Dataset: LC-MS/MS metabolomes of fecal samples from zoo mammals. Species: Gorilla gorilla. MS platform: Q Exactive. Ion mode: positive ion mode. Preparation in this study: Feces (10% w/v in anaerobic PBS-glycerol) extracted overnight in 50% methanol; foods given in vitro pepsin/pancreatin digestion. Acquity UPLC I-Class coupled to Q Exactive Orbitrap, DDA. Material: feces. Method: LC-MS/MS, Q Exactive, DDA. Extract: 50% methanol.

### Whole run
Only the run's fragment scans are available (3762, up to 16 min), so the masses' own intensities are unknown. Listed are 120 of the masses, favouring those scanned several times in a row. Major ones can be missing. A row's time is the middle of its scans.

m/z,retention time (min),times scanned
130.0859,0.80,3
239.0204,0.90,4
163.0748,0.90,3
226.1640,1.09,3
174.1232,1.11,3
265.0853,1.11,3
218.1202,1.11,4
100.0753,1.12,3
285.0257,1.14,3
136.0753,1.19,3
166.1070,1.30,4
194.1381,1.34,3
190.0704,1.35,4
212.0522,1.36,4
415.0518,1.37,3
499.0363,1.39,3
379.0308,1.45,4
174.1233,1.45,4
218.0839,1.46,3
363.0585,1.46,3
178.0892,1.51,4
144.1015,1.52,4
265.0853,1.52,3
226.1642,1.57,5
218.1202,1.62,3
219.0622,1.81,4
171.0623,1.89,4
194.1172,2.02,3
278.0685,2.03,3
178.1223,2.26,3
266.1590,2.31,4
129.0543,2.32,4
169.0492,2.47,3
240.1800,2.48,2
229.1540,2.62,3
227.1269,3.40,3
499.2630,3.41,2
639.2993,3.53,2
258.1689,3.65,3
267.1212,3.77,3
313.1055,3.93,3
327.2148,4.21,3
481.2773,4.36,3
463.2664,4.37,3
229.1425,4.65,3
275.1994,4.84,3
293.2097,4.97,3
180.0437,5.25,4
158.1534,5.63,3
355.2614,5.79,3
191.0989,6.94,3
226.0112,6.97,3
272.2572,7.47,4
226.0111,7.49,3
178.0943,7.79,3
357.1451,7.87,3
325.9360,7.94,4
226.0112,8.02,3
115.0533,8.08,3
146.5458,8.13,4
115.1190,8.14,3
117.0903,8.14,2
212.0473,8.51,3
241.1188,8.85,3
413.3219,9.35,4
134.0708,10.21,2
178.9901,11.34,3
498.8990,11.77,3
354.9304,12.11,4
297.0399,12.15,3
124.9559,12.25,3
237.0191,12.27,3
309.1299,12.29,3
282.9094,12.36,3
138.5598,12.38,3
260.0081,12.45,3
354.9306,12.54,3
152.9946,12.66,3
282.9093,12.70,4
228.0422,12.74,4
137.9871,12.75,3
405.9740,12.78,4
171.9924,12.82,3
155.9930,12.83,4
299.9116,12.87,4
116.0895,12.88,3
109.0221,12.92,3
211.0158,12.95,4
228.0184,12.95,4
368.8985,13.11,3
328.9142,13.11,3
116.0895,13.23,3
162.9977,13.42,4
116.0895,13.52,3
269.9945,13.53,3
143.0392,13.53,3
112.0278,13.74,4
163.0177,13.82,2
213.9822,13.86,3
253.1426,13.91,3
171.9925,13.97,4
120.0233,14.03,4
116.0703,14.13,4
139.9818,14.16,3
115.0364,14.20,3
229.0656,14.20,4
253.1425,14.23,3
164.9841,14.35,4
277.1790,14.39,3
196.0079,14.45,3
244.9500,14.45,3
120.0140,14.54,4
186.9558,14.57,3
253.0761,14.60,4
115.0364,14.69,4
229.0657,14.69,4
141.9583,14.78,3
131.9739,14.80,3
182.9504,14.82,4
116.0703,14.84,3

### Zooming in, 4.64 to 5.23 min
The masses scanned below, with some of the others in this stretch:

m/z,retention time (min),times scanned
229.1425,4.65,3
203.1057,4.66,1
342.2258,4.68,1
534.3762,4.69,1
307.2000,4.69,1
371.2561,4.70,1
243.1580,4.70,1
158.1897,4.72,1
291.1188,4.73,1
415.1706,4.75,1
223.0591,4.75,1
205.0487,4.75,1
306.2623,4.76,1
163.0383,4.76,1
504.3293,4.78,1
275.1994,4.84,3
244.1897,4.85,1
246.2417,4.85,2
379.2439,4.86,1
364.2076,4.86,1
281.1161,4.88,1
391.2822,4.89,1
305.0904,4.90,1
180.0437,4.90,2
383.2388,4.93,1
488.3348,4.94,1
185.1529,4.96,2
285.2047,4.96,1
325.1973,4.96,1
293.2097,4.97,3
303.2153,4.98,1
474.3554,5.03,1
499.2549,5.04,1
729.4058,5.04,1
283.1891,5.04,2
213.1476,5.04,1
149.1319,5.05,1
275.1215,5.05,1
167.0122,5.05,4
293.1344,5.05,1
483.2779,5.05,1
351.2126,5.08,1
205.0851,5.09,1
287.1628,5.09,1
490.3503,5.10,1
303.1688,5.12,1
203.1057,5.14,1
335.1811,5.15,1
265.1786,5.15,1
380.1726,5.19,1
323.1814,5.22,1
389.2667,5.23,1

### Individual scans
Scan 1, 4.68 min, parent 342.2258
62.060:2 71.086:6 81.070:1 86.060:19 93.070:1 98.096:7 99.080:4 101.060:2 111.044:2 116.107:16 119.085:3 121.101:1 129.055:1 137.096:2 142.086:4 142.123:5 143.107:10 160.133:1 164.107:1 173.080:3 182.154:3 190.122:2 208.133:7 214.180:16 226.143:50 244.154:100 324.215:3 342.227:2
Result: Ion formula probably C18H32NO5+.
Peak formulas, by exact mass: m/z 342.227 C18H32NO5+ (precursor); m/z 244.154 C12H22NO4+; m/z 226.143 C12H20NO3+; m/z 214.180 C12H24NO2+; m/z 208.133 C12H18NO2+; m/z 143.107 C8H15O2+; m/z 142.123 C8H16NO+; m/z 142.086 C7H12NO2+; m/z 116.107 C6H14NO+; m/z 98.096 C6H12N+; m/z 86.060 C4H8NO+; m/z 71.086 C5H11+

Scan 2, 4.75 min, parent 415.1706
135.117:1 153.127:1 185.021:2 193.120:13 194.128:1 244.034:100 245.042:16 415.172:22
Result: Likely formula C21H28O7 ([M+Na]+, ion C21H28NaO7+). Likely class: Coumarins and derivatives.
Candidates for C21H28O7 [M+Na]+, with the chance of each: CC(=CCOc1c(CCC(=O)O)c(O)cc2occc12)CCC(O)C(C)(C)O 0.14; COc1cc2ccc(=O)oc2c(OC)c1OCC=C(C)CCC(O)C(C)(C)O (in silico) 0.12; Altissimacoumarin C, COc1cc2ccc(=O)oc2c(OC)c1OCC(O)C(C)(O)CCC=C(C)C 0.05; not listed 0.69
Peak formulas, by exact mass: m/z 415.172 C21H28NaO7+ (precursor); m/z 245.042 C11H10NaO5+; m/z 244.034 C11H9NaO5+•; m/z 193.120 C10H18NaO2+

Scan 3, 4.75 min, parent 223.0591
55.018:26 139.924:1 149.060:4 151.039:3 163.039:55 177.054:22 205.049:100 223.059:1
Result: Likely formula C11H10O5 ([M+H]+, ion C11H11O5+).
Peak formulas, by exact mass: m/z 223.059 C11H11O5+ (precursor); m/z 205.049 C11H9O4+; m/z 177.054 C10H9O3+; m/z 163.039 C9H7O3+; m/z 55.018 C3H3O+

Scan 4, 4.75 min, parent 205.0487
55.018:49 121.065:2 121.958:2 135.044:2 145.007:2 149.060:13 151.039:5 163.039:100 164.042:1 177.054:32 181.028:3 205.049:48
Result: Elutes with scan 3, and the two masses fit one molecule, C11H10O5, as [M+H]+ there and [M+H-H2O]+ here. So this ion is probably C11H9O4+.
Peak formulas, by exact mass: m/z 205.049 C11H9O4+ (precursor); m/z 177.054 C10H9O3+; m/z 163.039 C9H7O3+; m/z 151.039 C8H7O3+; m/z 149.060 C9H9O2+; m/z 55.018 C3H3O+

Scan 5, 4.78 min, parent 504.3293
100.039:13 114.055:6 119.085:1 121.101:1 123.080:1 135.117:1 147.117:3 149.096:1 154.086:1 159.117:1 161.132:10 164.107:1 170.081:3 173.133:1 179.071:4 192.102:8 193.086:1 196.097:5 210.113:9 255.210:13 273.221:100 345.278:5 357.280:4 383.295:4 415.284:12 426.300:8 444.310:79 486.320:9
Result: Composition C29H46NO6+; not identified further.
Peak formulas, by exact mass: m/z 486.320 C29H44NO5+; m/z 444.310 C27H42NO4+; m/z 426.300 C27H40NO3+; m/z 415.284 C26H39O4+; m/z 383.295 C26H39O2+; m/z 357.280 C24H37O2+; m/z 345.278 C23H37O2+; m/z 273.221 C19H29O+; m/z 255.210 C19H27+; m/z 210.113 C11H16NO3+; m/z 196.097 C10H14NO3+; m/z 192.102 C11H14NO2+; m/z 161.132 C12H17+; m/z 114.055 C5H8NO2+; m/z 100.039 C4H6NO2+

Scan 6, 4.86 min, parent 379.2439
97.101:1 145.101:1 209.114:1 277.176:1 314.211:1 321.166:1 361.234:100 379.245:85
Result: Likely formula C20H36O5 ([M+Na]+, ion C20H36NaO5+).
Peak formulas, by exact mass: m/z 379.245 C20H36NaO5+ (precursor); m/z 361.234 C20H34NaO4+

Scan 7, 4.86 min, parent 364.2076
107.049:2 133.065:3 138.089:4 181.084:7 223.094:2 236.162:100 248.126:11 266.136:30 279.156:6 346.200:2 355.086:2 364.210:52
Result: Likely formula C18H31NO5 ([M+Na]+, ion C18H31NNaO5+).
Peak formulas, by exact mass: m/z 364.210 C18H31NNaO5+ (precursor); m/z 279.156 C14H24NaO4+; m/z 266.136 C12H21NNaO4+; m/z 248.126 C12H19NNaO3+; m/z 236.162 C12H23NNaO2+; m/z 181.084 C8H14NaO3+

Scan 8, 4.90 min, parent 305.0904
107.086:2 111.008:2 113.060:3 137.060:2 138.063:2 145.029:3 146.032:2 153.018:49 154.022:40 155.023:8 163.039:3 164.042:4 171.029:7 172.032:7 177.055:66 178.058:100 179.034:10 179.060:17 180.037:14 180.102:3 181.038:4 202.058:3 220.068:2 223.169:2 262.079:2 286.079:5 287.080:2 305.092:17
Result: By mass alone: 171.029 C7H7O5+. Candidate ion formulas, none certain: C10H17N4O5S+ 0.09. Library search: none.

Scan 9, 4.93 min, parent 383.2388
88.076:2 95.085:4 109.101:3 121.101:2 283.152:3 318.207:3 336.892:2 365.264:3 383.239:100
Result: Ion formula probably C19H36NaO6+. Another ion of the same compound would help confirm this.
Peak formulas, by exact mass: m/z 383.239 C19H36NaO6+ (precursor); m/z 283.152 C13H24NaO5+; m/z 121.101 C9H13+; m/z 109.101 C8H13+; m/z 95.085 C7H11+

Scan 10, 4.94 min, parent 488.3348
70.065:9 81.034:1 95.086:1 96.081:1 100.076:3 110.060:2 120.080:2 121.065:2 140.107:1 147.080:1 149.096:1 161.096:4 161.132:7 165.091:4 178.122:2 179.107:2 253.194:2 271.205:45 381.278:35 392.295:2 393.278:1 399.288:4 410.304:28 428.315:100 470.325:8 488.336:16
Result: Composition C29H46NO5+; not identified further.
Peak formulas, by exact mass: m/z 488.336 C29H46NO5+ (precursor); m/z 470.325 C29H44NO4+; m/z 428.315 C27H42NO3+; m/z 410.304 C27H40NO2+; m/z 381.278 C26H37O2+; m/z 271.205 C19H27O+; m/z 161.132 C12H17+; m/z 70.065 C4H8N+

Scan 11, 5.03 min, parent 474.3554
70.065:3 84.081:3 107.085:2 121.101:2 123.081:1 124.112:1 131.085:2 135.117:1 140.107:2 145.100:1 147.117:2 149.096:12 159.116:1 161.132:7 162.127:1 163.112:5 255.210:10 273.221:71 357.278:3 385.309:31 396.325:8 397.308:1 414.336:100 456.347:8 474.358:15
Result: Composition C29H48NO4+; not identified further.
Peak formulas, by exact mass: m/z 474.358 C29H48NO4+ (precursor); m/z 456.347 C29H46NO3+; m/z 414.336 C27H44NO2+; m/z 396.325 C27H42NO+; m/z 385.309 C26H41O2+; m/z 273.221 C19H29O+; m/z 255.210 C19H27+; m/z 163.112 C11H15O+; m/z 161.132 C12H17+; m/z 149.096 C10H13O+

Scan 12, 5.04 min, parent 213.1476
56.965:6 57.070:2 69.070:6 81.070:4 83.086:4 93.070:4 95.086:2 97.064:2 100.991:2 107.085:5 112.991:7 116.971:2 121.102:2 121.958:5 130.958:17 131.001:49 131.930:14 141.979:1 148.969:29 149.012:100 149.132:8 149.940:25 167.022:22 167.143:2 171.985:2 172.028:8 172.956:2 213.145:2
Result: Composition C12H21O3+; not identified further. This scan alone may not settle the call. Much of the strong signal is not assigned to this ion.

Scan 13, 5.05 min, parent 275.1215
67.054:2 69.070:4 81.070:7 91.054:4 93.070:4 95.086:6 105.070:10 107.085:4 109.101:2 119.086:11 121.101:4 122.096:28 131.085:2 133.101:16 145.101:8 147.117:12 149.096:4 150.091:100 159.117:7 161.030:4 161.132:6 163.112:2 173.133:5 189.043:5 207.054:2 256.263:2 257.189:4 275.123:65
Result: By mass alone: 161.132 C12H17+, 159.117 C12H15+, 150.091 C9H12NO+, 147.117 C11H15+, 145.101 C11H13+, 133.101 C10H13+, 122.096 C8H12N+, 119.086 C9H11+, 105.070 C8H9+, 95.086 C7H11+, 81.070 C6H9+. No formula scored well. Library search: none.

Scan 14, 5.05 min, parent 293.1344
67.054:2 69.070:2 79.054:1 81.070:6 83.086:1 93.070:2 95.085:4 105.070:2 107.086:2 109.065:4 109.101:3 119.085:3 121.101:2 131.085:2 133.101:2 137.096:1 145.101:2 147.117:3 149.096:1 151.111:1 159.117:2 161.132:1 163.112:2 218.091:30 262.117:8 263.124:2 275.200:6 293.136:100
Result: Ion formula probably C14H22NaO5+.
Peak formulas, by exact mass: m/z 293.136 C14H22NaO5+ (precursor); m/z 263.124 C13H20NaO4+; m/z 262.117 C13H19NaO4+•; m/z 218.091 C11H15NaO3+•; m/z 163.112 C11H15O+; m/z 161.132 C12H17+; m/z 159.117 C12H15+; m/z 151.111 C10H15O+; m/z 149.096 C10H13O+; m/z 147.117 C11H15+; m/z 145.101 C11H13+; m/z 137.096 C9H13O+; m/z 133.101 C10H13+; m/z 131.085 C10H11+; m/z 121.101 C9H13+; m/z 119.085 C9H11+; m/z 109.101 C8H13+; m/z 109.065 C7H9O+; m/z 107.086 C8H11+; m/z 105.070 C8H9+; m/z 95.085 C7H11+; m/z 93.070 C7H9+; m/z 83.086 C6H11+; m/z 81.070 C6H9+; m/z 79.054 C6H7+; m/z 69.070 C5H9+; m/z 67.054 C5H7+

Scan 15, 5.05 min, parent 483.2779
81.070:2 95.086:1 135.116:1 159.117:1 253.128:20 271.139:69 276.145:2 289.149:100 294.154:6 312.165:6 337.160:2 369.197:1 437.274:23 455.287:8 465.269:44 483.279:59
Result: Precursor loses H2O to 465.269, CH2O2 to 437.274. No formula scored well. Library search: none.

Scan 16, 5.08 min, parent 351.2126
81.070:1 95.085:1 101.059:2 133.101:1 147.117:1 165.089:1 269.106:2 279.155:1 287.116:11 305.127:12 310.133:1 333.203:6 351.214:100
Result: Ion formula probably C18H32NaO5+.

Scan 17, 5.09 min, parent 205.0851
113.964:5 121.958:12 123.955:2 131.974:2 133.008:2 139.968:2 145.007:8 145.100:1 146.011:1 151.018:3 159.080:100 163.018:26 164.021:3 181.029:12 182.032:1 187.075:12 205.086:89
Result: Likely formula C12H12O3 ([M+H]+, ion C12H13O3+).
Candidates for C12H12O3 [M+H]+, with the chance of each: Cc1ccc2c(CC(=O)O)coc2c1C 0.15; not listed 0.85
Peak formulas, by exact mass: m/z 205.086 C12H13O3+ (precursor); m/z 187.075 C12H11O2+; m/z 159.080 C11H11O+

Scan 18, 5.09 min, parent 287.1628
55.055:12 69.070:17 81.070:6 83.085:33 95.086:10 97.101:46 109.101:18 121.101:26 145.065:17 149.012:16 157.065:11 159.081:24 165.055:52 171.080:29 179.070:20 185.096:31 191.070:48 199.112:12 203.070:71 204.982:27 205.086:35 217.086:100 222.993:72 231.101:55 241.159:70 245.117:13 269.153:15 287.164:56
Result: Composition C18H23O3+; not identified further.
Candidates for C18H24O4 [M+H-H2O]+, with the chance of each: CCCC1C(O)CC2Cc3c(cccc3OCC(=O)O)CC21 0.08; O=C(O)COc1cccc2c1CC1CCC(CCCO)C1C2 0.06; not listed 0.86
Peak formulas, by exact mass: m/z 287.164 C18H23O3+ (precursor); m/z 269.153 C18H21O2+; m/z 245.117 C15H17O3+; m/z 241.159 C17H21O+; m/z 231.101 C14H15O3+; m/z 217.086 C13H13O3+; m/z 205.086 C12H13O3+; m/z 203.070 C12H11O3+; m/z 199.112 C14H15O+; m/z 191.070 C11H11O3+; m/z 185.096 C13H13O+; m/z 179.070 C10H11O3+; m/z 171.080 C12H11O+; m/z 165.055 C9H9O3+; m/z 159.081 C11H11O+; m/z 157.065 C11H9O+; m/z 145.065 C10H9O+; m/z 121.101 C9H13+; m/z 109.101 C8H13+; m/z 97.101 C7H13+; m/z 95.086 C7H11+; m/z 83.085 C6H11+; m/z 81.070 C6H9+; m/z 69.070 C5H9+; m/z 55.055 C4H7+

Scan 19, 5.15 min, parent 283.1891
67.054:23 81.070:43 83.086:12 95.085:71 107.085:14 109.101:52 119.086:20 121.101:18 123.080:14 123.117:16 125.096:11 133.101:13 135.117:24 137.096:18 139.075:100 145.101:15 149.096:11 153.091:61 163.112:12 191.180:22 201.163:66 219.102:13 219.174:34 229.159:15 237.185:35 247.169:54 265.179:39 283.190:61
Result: Composition C16H27O4+; not identified further.
Peak formulas, by exact mass: m/z 283.190 C16H27O4+ (precursor); m/z 265.179 C16H25O3+; m/z 247.169 C16H23O2+; m/z 237.185 C15H25O2+; m/z 229.159 C16H21O+; m/z 219.174 C15H23O+; m/z 201.163 C15H21+; m/z 191.180 C14H23+; m/z 163.112 C11H15O+; m/z 153.091 C9H13O2+; m/z 149.096 C10H13O+; m/z 145.101 C11H13+; m/z 139.075 C8H11O2+; m/z 137.096 C9H13O+; m/z 135.117 C10H15+; m/z 133.101 C10H13+; m/z 125.096 C8H13O+; m/z 123.117 C9H15+; m/z 123.080 C8H11O+; m/z 121.101 C9H13+; m/z 119.086 C9H11+; m/z 109.101 C8H13+; m/z 107.085 C8H11+; m/z 95.085 C7H11+; m/z 83.086 C6H11+; m/z 81.070 C6H9+; m/z 67.054 C5H7+

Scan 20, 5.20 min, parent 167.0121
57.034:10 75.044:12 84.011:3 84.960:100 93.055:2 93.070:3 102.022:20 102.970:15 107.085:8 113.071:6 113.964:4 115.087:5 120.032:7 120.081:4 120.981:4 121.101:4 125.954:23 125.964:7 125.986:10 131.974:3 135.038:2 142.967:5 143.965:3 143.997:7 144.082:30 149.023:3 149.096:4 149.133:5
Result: Reads as calcium adduct ion (CaC5H7N2O2+).

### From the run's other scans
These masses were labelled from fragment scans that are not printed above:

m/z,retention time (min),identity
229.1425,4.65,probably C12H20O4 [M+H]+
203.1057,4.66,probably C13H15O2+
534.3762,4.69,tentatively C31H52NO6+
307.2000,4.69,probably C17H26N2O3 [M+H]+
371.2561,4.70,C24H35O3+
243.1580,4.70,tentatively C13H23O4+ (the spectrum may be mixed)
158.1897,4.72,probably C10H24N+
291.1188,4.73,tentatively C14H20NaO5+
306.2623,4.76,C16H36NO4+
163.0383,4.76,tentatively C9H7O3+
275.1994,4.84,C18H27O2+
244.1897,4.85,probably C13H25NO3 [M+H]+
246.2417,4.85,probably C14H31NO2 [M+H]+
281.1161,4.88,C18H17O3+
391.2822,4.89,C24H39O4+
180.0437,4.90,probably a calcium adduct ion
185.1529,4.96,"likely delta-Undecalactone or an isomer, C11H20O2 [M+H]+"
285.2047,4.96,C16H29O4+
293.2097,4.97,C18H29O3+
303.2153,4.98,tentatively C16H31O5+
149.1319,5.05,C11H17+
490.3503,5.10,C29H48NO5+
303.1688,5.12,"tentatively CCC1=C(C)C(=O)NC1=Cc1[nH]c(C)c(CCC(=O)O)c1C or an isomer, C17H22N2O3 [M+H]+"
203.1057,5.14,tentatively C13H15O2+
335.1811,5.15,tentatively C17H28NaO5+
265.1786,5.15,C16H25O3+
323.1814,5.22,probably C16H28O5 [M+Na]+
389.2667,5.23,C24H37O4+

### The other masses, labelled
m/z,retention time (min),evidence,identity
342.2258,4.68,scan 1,tentatively C18H32NO5+
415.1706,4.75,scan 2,probably C21H28O7 [M+Na]+
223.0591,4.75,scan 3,probably C11H10O5 [M+H]+
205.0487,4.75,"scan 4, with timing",probably [M+H-H2O]+ of the molecule that gives 223.0591 (C11H10O5)
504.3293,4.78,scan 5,C29H46NO6+
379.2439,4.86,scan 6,probably C20H36O5 [M+Na]+
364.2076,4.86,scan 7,probably C18H31NO5 [M+Na]+
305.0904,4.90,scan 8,not assigned
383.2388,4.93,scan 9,tentatively C19H36NaO6+
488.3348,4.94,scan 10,C29H46NO5+
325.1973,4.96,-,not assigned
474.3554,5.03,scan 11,C29H48NO4+
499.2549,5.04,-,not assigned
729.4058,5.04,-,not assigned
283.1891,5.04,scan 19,C16H27O4+
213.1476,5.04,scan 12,probably C12H21O3+ (the spectrum may be mixed)
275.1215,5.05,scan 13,not assigned
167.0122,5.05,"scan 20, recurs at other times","probably a calcium adduct ion (perhaps background, or a peak's tail)"
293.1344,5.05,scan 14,tentatively C14H22NaO5+
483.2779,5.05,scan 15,not assigned
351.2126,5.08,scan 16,tentatively C18H32NaO5+
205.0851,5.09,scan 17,probably C12H12O3 [M+H]+
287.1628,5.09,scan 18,C18H23O3+
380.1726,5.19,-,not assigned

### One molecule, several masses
- At 4.75 min, 2 masses probably come from one molecule, C11H10O5: 223.0591 [M+H]+ and 205.0487 [M+H-H2O]+.